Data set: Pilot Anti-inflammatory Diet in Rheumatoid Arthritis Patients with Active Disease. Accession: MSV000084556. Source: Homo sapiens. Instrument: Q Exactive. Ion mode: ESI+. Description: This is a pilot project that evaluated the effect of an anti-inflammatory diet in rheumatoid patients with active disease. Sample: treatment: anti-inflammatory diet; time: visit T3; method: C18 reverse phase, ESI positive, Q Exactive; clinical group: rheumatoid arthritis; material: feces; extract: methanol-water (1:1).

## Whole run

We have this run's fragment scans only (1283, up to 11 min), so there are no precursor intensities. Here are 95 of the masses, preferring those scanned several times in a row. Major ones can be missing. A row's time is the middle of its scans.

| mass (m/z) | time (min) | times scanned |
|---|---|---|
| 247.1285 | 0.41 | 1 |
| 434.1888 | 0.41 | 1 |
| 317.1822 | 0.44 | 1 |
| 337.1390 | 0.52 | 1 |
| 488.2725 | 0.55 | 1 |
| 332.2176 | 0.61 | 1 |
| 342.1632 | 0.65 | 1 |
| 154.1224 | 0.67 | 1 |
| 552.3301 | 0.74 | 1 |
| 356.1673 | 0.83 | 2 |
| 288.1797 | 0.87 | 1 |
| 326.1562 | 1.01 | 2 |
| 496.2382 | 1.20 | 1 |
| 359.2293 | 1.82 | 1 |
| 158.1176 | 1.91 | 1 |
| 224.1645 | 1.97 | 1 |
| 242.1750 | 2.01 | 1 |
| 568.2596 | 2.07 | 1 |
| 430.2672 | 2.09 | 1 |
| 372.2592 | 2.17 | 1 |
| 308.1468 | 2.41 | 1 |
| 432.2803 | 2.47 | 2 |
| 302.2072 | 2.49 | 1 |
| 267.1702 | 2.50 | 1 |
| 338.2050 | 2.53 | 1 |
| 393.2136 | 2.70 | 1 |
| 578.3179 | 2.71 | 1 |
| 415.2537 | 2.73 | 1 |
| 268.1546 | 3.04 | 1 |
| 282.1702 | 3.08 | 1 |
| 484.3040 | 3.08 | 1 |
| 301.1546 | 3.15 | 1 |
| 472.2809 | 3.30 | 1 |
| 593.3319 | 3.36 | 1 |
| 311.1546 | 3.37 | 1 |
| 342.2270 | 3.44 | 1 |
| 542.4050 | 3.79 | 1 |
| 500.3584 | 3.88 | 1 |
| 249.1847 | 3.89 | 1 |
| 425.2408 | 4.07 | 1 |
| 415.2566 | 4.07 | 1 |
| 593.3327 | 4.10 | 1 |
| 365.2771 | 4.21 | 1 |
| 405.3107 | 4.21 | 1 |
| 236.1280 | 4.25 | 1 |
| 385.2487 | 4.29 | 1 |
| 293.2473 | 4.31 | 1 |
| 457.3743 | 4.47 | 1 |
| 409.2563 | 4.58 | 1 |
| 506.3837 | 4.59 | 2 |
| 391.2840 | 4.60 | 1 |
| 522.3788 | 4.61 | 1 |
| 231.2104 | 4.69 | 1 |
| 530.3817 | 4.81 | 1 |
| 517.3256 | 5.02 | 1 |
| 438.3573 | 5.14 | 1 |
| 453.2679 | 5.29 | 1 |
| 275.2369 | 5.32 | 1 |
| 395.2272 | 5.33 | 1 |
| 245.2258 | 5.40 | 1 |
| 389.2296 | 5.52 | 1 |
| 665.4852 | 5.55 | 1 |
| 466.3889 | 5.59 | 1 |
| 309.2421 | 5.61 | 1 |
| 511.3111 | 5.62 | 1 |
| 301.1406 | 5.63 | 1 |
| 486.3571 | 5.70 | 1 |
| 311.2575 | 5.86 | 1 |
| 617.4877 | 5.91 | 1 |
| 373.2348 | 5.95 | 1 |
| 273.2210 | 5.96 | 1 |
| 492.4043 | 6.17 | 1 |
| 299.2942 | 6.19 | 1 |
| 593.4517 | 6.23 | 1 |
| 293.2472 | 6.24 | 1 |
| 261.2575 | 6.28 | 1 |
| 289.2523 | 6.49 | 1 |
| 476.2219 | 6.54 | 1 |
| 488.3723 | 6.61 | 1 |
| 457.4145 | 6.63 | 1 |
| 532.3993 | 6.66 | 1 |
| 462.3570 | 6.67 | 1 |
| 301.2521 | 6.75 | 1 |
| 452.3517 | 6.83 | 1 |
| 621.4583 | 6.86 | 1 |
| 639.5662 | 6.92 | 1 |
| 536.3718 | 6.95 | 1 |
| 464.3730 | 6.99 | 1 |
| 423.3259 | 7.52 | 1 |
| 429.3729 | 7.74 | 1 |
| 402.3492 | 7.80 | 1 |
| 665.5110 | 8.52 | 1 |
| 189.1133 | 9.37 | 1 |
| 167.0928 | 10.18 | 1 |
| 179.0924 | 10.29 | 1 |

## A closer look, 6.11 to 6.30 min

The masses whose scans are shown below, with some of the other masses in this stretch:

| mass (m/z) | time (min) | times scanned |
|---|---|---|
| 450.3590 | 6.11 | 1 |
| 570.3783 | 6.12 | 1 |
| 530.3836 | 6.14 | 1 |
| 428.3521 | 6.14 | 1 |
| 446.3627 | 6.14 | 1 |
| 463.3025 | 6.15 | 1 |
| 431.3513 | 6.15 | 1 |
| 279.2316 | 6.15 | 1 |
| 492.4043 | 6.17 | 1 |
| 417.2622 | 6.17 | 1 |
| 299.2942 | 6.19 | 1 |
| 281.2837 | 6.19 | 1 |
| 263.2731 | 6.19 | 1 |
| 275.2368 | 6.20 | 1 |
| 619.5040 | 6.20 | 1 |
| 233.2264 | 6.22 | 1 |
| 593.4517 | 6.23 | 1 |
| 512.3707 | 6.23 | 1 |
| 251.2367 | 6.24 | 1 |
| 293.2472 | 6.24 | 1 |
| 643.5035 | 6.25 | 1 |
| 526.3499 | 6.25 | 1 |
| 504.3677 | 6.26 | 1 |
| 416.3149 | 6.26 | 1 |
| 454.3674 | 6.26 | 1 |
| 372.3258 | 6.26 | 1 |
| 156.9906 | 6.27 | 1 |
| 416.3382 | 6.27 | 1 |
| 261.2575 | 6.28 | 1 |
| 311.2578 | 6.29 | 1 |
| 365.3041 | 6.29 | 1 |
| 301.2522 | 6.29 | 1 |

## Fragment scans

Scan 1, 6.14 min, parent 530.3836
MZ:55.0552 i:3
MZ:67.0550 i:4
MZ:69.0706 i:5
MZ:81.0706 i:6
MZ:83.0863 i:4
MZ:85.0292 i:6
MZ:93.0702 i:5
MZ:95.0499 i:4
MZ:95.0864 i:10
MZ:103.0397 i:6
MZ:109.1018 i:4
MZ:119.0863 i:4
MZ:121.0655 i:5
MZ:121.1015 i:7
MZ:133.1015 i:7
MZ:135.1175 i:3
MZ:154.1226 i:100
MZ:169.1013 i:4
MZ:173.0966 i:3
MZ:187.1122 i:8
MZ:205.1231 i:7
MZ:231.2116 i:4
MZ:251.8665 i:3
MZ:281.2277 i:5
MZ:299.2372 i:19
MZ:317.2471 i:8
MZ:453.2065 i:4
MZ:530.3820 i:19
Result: The ion is C32H52NO5+.
Peak formulas, by exact mass:
67.0550 = C5H7+
69.0706 = C5H9+
81.0706 = C6H9+
83.0863 = C6H11+
85.0292 = C4H5O2+
93.0702 = C7H9+
95.0499 = C6H7O+
95.0864 = C7H11+
103.0397 = C4H7O3+
109.1018 = C8H13+
119.0863 = C9H11+
121.0655 = C8H9O+
121.1015 = C9H13+
133.1015 = C10H13+
154.1226 = C9H16NO+
169.1013 = C13H13+
187.1122 = C13H15O+
205.1231 = C13H17O2+
231.2116 = C17H27+
281.2277 = C21H29+
299.2372 = C21H31O+
317.2471 = C21H33O2+
530.3820 = C32H52NO5+ (precursor)

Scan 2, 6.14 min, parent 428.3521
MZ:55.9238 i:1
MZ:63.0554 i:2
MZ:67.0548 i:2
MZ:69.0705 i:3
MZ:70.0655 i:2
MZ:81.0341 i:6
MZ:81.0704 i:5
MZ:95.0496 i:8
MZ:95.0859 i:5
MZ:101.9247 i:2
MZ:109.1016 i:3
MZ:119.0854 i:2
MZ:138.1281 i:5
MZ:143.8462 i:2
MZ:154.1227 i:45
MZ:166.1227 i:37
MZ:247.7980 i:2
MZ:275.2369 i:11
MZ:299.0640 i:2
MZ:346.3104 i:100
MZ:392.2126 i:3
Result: Tentative composition C28H46NO2+.
Peak formulas, by exact mass:
81.0341 = C5H5O+
81.0704 = C6H9+
95.0496 = C6H7O+
95.0859 = C7H11+
138.1281 = C9H16N+
154.1227 = C9H16NO+
166.1227 = C10H16NO+
275.2369 = C19H31O+
346.3104 = C23H40NO+ (loss of C5H6O)

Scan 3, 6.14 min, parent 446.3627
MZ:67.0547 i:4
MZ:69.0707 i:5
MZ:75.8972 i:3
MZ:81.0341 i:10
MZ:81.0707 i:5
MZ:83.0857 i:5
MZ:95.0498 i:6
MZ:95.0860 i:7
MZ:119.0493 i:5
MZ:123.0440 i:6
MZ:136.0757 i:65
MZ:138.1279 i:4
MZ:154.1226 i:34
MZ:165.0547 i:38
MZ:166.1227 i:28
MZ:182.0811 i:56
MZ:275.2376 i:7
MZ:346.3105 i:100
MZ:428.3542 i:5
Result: The ion is C28H48NO3+.
Candidates for C28H47NO3 [M+H]+, with the chance of each:
CCCCCCCCC=CCCCCCCCCCNC(Cc1ccc(O)cc1)C(=O)O (in silico) 0.14
not listed 0.86
Peak formulas, by exact mass:
67.0547 = C5H7+
69.0707 = C5H9+
81.0341 = C5H5O+
81.0707 = C6H9+
83.0857 = C6H11+
95.0498 = C6H7O+
95.0860 = C7H11+
119.0493 = C8H7O+
123.0440 = C7H7O2+
136.0757 = C8H10NO+
138.1279 = C9H16N+
154.1226 = C9H16NO+
165.0547 = C9H9O3+
166.1227 = C10H16NO+
182.0811 = C9H12NO3+
275.2376 = C19H31O+
346.3105 = C23H40NO+
428.3542 = C28H46NO2+ (loss of H2O)

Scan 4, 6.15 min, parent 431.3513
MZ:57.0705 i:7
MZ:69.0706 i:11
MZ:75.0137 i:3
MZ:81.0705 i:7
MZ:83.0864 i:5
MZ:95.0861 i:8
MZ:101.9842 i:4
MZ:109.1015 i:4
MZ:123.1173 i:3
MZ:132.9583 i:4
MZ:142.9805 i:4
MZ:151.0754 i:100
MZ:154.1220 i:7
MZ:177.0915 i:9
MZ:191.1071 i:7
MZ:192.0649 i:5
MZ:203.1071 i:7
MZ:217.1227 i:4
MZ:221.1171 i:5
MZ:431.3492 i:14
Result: The ion is C28H47O3+.
Peak formulas, by exact mass:
57.0705 = C4H9+
69.0706 = C5H9+
81.0705 = C6H9+
83.0864 = C6H11+
95.0861 = C7H11+
109.1015 = C8H13+
151.0754 = C9H11O2+
177.0915 = C11H13O2+
191.1071 = C12H15O2+
203.1071 = C13H15O2+
221.1171 = C13H17O3+
431.3492 = C28H47O3+ (precursor)

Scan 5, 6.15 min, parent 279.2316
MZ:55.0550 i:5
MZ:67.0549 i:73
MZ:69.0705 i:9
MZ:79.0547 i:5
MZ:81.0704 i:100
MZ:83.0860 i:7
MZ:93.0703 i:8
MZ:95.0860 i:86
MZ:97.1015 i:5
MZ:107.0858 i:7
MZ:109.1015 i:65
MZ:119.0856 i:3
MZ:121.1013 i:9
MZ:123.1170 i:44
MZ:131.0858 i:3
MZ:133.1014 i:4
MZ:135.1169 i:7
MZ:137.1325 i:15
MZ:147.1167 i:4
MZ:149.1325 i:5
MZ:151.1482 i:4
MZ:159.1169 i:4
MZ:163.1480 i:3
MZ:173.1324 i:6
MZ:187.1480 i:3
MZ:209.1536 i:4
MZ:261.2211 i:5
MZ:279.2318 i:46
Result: The ion is C18H31O2+. Class: Fatty Acyls.
Peak formulas, by exact mass:
55.0550 = C4H7+
67.0549 = C5H7+
69.0705 = C5H9+
79.0547 = C6H7+
81.0704 = C6H9+
83.0860 = C6H11+
93.0703 = C7H9+
95.0860 = C7H11+
97.1015 = C7H13+
107.0858 = C8H11+
109.1015 = C8H13+
121.1013 = C9H13+
123.1170 = C9H15+
135.1169 = C10H15+
137.1325 = C10H17+
149.1325 = C11H17+
261.2211 = C18H29O+ (loss of H2O)
279.2318 = C18H31O2+ (precursor)

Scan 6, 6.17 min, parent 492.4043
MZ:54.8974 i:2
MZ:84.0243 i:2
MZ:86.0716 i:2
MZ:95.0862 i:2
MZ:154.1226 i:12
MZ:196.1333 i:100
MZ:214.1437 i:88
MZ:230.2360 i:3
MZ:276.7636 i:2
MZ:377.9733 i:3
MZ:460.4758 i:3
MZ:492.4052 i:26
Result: Tentative composition C30H54NO4+.
Peak formulas, by exact mass:
154.1226 = C9H16NO+
196.1333 = C11H18NO2+
214.1437 = C11H20NO3+
492.4052 = C30H54NO4+ (precursor)

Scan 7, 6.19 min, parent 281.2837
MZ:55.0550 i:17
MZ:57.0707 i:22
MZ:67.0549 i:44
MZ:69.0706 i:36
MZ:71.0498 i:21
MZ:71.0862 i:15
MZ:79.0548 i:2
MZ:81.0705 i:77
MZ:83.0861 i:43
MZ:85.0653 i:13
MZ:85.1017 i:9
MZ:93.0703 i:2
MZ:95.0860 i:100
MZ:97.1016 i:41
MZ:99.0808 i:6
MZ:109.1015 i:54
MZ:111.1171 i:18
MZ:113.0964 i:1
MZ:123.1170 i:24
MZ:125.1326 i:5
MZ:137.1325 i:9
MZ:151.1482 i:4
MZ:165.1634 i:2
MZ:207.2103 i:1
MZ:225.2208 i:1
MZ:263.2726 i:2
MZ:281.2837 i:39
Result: The ion is C19H37O+.
Peak formulas, by exact mass:
55.0550 = C4H7+
57.0707 = C4H9+
67.0549 = C5H7+
69.0706 = C5H9+
71.0498 = C4H7O+
71.0862 = C5H11+
81.0705 = C6H9+
83.0861 = C6H11+
85.0653 = C5H9O+
85.1017 = C6H13+
95.0860 = C7H11+
97.1016 = C7H13+
99.0808 = C6H11O+
109.1015 = C8H13+
111.1171 = C8H15+
123.1170 = C9H15+
125.1326 = C9H17+
137.1325 = C10H17+
281.2837 = C19H37O+ (precursor)

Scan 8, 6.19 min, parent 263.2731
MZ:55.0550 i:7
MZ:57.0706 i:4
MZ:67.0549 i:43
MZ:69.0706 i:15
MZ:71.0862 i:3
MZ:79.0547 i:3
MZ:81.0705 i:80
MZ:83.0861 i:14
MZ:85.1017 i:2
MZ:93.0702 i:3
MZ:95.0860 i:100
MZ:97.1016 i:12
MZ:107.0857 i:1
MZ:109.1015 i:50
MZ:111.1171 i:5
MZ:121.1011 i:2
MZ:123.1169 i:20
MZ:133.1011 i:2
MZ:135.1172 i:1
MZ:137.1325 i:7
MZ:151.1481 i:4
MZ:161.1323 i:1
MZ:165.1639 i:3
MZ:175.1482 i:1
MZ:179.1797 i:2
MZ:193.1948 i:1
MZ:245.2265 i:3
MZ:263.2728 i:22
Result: The ion is C19H35+.
Peak formulas, by exact mass:
55.0550 = C4H7+
57.0706 = C4H9+
67.0549 = C5H7+
69.0706 = C5H9+
81.0705 = C6H9+
83.0861 = C6H11+
95.0860 = C7H11+
97.1016 = C7H13+
109.1015 = C8H13+
111.1171 = C8H15+
123.1169 = C9H15+
137.1325 = C10H17+
263.2728 = C19H35+ (precursor)

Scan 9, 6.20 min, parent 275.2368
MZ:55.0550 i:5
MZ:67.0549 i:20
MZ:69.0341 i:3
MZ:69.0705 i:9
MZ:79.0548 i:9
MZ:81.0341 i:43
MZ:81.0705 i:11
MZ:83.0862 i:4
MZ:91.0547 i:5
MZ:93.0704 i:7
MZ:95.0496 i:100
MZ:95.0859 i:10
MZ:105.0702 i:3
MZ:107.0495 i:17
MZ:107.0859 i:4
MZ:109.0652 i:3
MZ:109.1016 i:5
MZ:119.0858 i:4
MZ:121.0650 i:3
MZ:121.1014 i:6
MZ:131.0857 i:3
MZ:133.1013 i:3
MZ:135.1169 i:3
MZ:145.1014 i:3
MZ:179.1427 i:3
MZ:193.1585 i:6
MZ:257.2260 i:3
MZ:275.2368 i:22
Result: The ion is C19H31O+.
Peak formulas, by exact mass:
55.0550 = C4H7+
67.0549 = C5H7+
69.0705 = C5H9+
79.0548 = C6H7+
81.0341 = C5H5O+
81.0705 = C6H9+
91.0547 = C7H7+
93.0704 = C7H9+
95.0496 = C6H7O+
95.0859 = C7H11+
107.0495 = C7H7O+
109.1016 = C8H13+
121.1014 = C9H13+
193.1585 = C13H21O+ (loss of C6H10)
275.2368 = C19H31O+ (precursor)

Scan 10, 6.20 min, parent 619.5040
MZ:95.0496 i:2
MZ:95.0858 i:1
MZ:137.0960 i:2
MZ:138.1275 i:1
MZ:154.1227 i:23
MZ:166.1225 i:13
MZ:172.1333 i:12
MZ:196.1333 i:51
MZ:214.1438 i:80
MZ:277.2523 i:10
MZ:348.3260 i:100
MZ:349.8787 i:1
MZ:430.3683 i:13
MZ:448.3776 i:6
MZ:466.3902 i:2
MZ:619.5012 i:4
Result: Tentative formulas, best first: C37H67N2O5+ 0.83. If C37H67N2O5+: assigned product ions: 448.3776 C28H50NO3+, 430.3683 C28H48NO2+, 348.3260 C23H42NO+, 277.2523 C19H33O+, 214.1438 C11H20NO3+, 196.1333 C11H18NO2+, 172.1333 C9H18NO2+, 166.1225 C10H16NO+, 154.1227 C9H16NO+.

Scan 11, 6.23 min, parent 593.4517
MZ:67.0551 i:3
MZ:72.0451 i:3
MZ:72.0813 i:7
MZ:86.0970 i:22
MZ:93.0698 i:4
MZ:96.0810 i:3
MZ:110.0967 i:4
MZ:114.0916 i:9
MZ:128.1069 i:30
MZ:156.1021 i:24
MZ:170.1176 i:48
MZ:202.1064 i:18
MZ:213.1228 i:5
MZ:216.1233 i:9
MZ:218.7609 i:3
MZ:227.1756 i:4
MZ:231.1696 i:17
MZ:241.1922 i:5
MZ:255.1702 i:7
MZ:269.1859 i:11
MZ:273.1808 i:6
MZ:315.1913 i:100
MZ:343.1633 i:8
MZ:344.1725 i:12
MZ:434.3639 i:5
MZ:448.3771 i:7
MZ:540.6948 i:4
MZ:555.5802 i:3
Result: Tentative composition C34H61N2O6+.
Peak formulas, by exact mass:
72.0813 = C4H10N+
86.0970 = C5H12N+
114.0916 = C6H12NO+
128.1069 = C7H14NO+
156.1021 = C8H14NO2+
170.1176 = C9H16NO2+
213.1228 = C10H17N2O3+
216.1233 = C10H18NO4+
231.1696 = C11H23N2O3+
241.1922 = C13H25N2O2+
255.1702 = C13H23N2O3+
269.1859 = C14H25N2O3+
273.1808 = C13H25N2O4+
315.1913 = C15H27N2O5+
434.3639 = C27H48NO3+

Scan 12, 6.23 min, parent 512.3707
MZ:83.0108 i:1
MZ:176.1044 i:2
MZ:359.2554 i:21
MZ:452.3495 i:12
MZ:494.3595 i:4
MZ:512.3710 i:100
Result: Mass differences fit C2H4O2 to 452.3495. Tentative formulas, best first: C30H51NNaO4+ 0.19.

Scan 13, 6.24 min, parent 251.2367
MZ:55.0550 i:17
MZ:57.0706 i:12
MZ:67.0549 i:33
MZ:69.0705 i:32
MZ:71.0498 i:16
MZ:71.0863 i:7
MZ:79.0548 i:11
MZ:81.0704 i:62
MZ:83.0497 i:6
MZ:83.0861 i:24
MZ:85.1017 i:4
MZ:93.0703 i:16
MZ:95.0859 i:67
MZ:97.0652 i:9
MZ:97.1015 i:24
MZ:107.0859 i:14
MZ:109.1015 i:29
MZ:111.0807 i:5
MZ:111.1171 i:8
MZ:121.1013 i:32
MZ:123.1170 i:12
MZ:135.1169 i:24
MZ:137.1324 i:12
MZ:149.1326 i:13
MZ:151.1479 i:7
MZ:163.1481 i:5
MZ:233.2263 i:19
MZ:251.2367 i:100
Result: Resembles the [M+H-H2O]+ spectrum of FA 18:1 (m/z 265.2526); the precursor differs by -CH2. That gives C17H31O+.
Peak formulas, by exact mass:
55.0550 = C4H7+
57.0706 = C4H9+
67.0549 = C5H7+
69.0705 = C5H9+
71.0498 = C4H7O+
71.0863 = C5H11+
79.0548 = C6H7+
81.0704 = C6H9+
83.0497 = C5H7O+
83.0861 = C6H11+
85.1017 = C6H13+
93.0703 = C7H9+
95.0859 = C7H11+
97.0652 = C6H9O+
97.1015 = C7H13+
107.0859 = C8H11+
109.1015 = C8H13+
111.0807 = C7H11O+
111.1171 = C8H15+
121.1013 = C9H13+
123.1170 = C9H15+
135.1169 = C10H15+
137.1324 = C10H17+
149.1326 = C11H17+
151.1479 = C11H19+
163.1481 = C12H19+ (loss of C5H12O)
233.2263 = C17H29+ (loss of H2O)
251.2367 = C17H31O+ (precursor)

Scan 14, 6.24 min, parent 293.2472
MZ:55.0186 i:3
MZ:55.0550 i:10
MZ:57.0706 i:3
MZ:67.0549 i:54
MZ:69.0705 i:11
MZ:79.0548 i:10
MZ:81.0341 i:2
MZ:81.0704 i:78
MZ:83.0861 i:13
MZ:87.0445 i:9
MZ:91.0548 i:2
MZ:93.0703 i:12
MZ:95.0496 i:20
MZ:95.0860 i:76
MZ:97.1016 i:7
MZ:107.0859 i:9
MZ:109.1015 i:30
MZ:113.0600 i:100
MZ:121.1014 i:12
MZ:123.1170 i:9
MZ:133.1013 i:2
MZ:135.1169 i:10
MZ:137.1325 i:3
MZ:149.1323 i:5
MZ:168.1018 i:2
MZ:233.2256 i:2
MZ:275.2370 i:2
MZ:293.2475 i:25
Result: The ion is C19H33O2+.
Candidates for C19H32O2 [M+H]+, with the chance of each:
1-hydroxynonadeca-2,5,10-trien-4-one, CCCCCCCCC=CCCCC=CC(=O)C=CCO 0.08
not listed 0.92
Peak formulas, by exact mass:
55.0550 = C4H7+
67.0549 = C5H7+
69.0705 = C5H9+
79.0548 = C6H7+
81.0704 = C6H9+
83.0861 = C6H11+
87.0445 = C4H7O2+
93.0703 = C7H9+
95.0496 = C6H7O+
95.0860 = C7H11+
97.1016 = C7H13+
107.0859 = C8H11+
109.1015 = C8H13+
113.0600 = C6H9O2+
121.1014 = C9H13+
123.1170 = C9H15+
135.1169 = C10H15+
149.1323 = C11H17+
293.2475 = C19H33O2+ (precursor)

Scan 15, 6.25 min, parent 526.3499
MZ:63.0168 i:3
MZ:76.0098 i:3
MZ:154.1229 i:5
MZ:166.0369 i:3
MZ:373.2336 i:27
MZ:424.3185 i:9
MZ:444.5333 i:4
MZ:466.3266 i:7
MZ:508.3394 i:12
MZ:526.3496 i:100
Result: The ion is C30H49NNaO5+. This ion alone may not settle the call.

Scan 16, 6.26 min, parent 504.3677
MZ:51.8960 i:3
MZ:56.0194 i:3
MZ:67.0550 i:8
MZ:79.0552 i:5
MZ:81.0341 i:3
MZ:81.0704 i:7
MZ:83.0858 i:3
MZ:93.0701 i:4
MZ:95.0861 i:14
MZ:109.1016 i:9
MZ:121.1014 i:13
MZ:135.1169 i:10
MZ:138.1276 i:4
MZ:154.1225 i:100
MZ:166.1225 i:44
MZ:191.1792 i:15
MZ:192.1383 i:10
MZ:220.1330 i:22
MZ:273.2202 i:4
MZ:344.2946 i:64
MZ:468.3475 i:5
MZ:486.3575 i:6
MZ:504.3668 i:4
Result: The ion is C30H50NO5+.
Peak formulas, by exact mass:
67.0550 = C5H7+
79.0552 = C6H7+
81.0704 = C6H9+
93.0701 = C7H9+
95.0861 = C7H11+
109.1016 = C8H13+
121.1014 = C9H13+
135.1169 = C10H15+
154.1225 = C9H16NO+
166.1225 = C10H16NO+
191.1792 = C14H23+
192.1383 = C12H18NO+
220.1330 = C13H18NO2+
344.2946 = C23H38NO+
468.3475 = C30H46NO3+ (loss of 2 H2O)
486.3575 = C30H48NO4+ (loss of H2O)
504.3668 = C30H50NO5+ (precursor)

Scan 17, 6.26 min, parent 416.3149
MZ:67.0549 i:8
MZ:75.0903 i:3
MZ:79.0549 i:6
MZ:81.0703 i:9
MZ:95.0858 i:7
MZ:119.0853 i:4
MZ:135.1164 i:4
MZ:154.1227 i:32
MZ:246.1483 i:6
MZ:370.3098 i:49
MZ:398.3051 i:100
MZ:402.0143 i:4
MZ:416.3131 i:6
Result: The ion is C26H42NO3+.
Peak formulas, by exact mass:
67.0549 = C5H7+
79.0549 = C6H7+
81.0703 = C6H9+
95.0858 = C7H11+
135.1164 = C10H15+
154.1227 = C9H16NO+
246.1483 = C15H20NO2+
370.3098 = C25H40NO+ (loss of CH2O2)
398.3051 = C26H40NO2+ (loss of H2O)
416.3131 = C26H42NO3+ (precursor)

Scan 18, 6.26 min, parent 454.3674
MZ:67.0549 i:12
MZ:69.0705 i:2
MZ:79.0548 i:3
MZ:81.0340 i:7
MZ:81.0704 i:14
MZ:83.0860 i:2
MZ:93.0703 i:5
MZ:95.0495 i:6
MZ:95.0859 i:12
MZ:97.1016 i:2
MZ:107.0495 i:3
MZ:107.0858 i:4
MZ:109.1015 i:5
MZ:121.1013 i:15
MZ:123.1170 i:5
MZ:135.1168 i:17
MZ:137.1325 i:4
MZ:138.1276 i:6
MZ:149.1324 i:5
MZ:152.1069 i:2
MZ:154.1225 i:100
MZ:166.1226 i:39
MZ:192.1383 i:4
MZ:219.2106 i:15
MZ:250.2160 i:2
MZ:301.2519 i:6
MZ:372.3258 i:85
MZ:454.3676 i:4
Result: The ion is C30H48NO2+.
Peak formulas, by exact mass:
67.0549 = C5H7+
81.0340 = C5H5O+
81.0704 = C6H9+
93.0703 = C7H9+
95.0495 = C6H7O+
95.0859 = C7H11+
107.0858 = C8H11+
109.1015 = C8H13+
121.1013 = C9H13+
123.1170 = C9H15+
135.1168 = C10H15+
137.1325 = C10H17+
138.1276 = C9H16N+
149.1324 = C11H17+
154.1225 = C9H16NO+
166.1226 = C10H16NO+
192.1383 = C12H18NO+
219.2106 = C16H27+
301.2519 = C21H33O+
372.3258 = C25H42NO+ (loss of C5H6O)
454.3676 = C30H48NO2+ (precursor)

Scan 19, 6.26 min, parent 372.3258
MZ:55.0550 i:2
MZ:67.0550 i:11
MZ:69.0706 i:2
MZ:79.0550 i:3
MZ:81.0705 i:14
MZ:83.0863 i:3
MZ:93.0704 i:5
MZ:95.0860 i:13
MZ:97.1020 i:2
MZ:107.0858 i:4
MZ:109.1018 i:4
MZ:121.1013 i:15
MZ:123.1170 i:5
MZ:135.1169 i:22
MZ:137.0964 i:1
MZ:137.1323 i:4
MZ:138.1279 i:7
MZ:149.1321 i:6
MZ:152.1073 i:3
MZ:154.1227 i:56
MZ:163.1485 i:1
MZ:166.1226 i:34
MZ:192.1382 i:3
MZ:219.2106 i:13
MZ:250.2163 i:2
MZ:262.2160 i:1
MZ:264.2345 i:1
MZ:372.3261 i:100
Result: The ion is C25H42NO+.
Peak formulas, by exact mass:
67.0550 = C5H7+
69.0706 = C5H9+
79.0550 = C6H7+
81.0705 = C6H9+
83.0863 = C6H11+
93.0704 = C7H9+
95.0860 = C7H11+
107.0858 = C8H11+
109.1018 = C8H13+
121.1013 = C9H13+
123.1170 = C9H15+
135.1169 = C10H15+
137.1323 = C10H17+
138.1279 = C9H16N+
149.1321 = C11H17+
152.1073 = C9H14NO+
154.1227 = C9H16NO+
166.1226 = C10H16NO+
192.1382 = C12H18NO+
219.2106 = C16H27+
372.3261 = C25H42NO+ (precursor)

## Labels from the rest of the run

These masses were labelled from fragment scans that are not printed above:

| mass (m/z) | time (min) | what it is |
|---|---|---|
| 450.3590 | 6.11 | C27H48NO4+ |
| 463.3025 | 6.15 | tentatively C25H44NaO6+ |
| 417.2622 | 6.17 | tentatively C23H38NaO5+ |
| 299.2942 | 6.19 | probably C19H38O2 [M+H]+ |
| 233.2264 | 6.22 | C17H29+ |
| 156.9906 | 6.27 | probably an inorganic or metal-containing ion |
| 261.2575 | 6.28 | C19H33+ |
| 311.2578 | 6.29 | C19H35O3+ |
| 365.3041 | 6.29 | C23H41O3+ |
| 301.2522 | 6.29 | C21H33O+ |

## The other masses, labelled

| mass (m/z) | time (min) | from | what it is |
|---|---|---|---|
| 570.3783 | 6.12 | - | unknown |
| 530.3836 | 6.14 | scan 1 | C32H52NO5+ |
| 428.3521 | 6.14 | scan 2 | tentatively C28H46NO2+ |
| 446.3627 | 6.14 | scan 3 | C28H48NO3+ |
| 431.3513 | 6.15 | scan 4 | C28H47O3+ |
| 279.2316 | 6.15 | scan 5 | C18H31O2+ |
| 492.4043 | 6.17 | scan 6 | tentatively C30H54NO4+ |
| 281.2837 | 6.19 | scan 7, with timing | probably [M+H-H2O]+ of the molecule that gives 299.2942 (C19H38O2) |
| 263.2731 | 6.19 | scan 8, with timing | probably [M+H-2H2O]+ of the molecule that gives 299.2942 (C19H38O2) |
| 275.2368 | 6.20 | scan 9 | C19H31O+ |
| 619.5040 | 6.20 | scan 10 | unknown |
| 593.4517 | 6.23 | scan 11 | tentatively C34H61N2O6+ |
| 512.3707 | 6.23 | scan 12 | unknown |
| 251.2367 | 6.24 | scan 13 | C17H31O+ |
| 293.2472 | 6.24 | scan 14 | C19H33O2+ |
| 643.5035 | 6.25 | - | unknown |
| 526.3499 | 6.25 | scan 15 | probably C30H49NNaO5+ |
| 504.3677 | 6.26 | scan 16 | C30H50NO5+ |
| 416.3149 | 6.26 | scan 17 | C26H42NO3+ |
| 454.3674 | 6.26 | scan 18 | C30H48NO2+ |
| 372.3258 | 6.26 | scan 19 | C25H42NO+ |
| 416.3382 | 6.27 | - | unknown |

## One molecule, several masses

- At 6.19 min, 3 masses probably come from one molecule, C19H38O2: 299.2942 [M+H]+, 281.2837 [M+H-H2O]+ and 263.2731 [M+H-2H2O]+.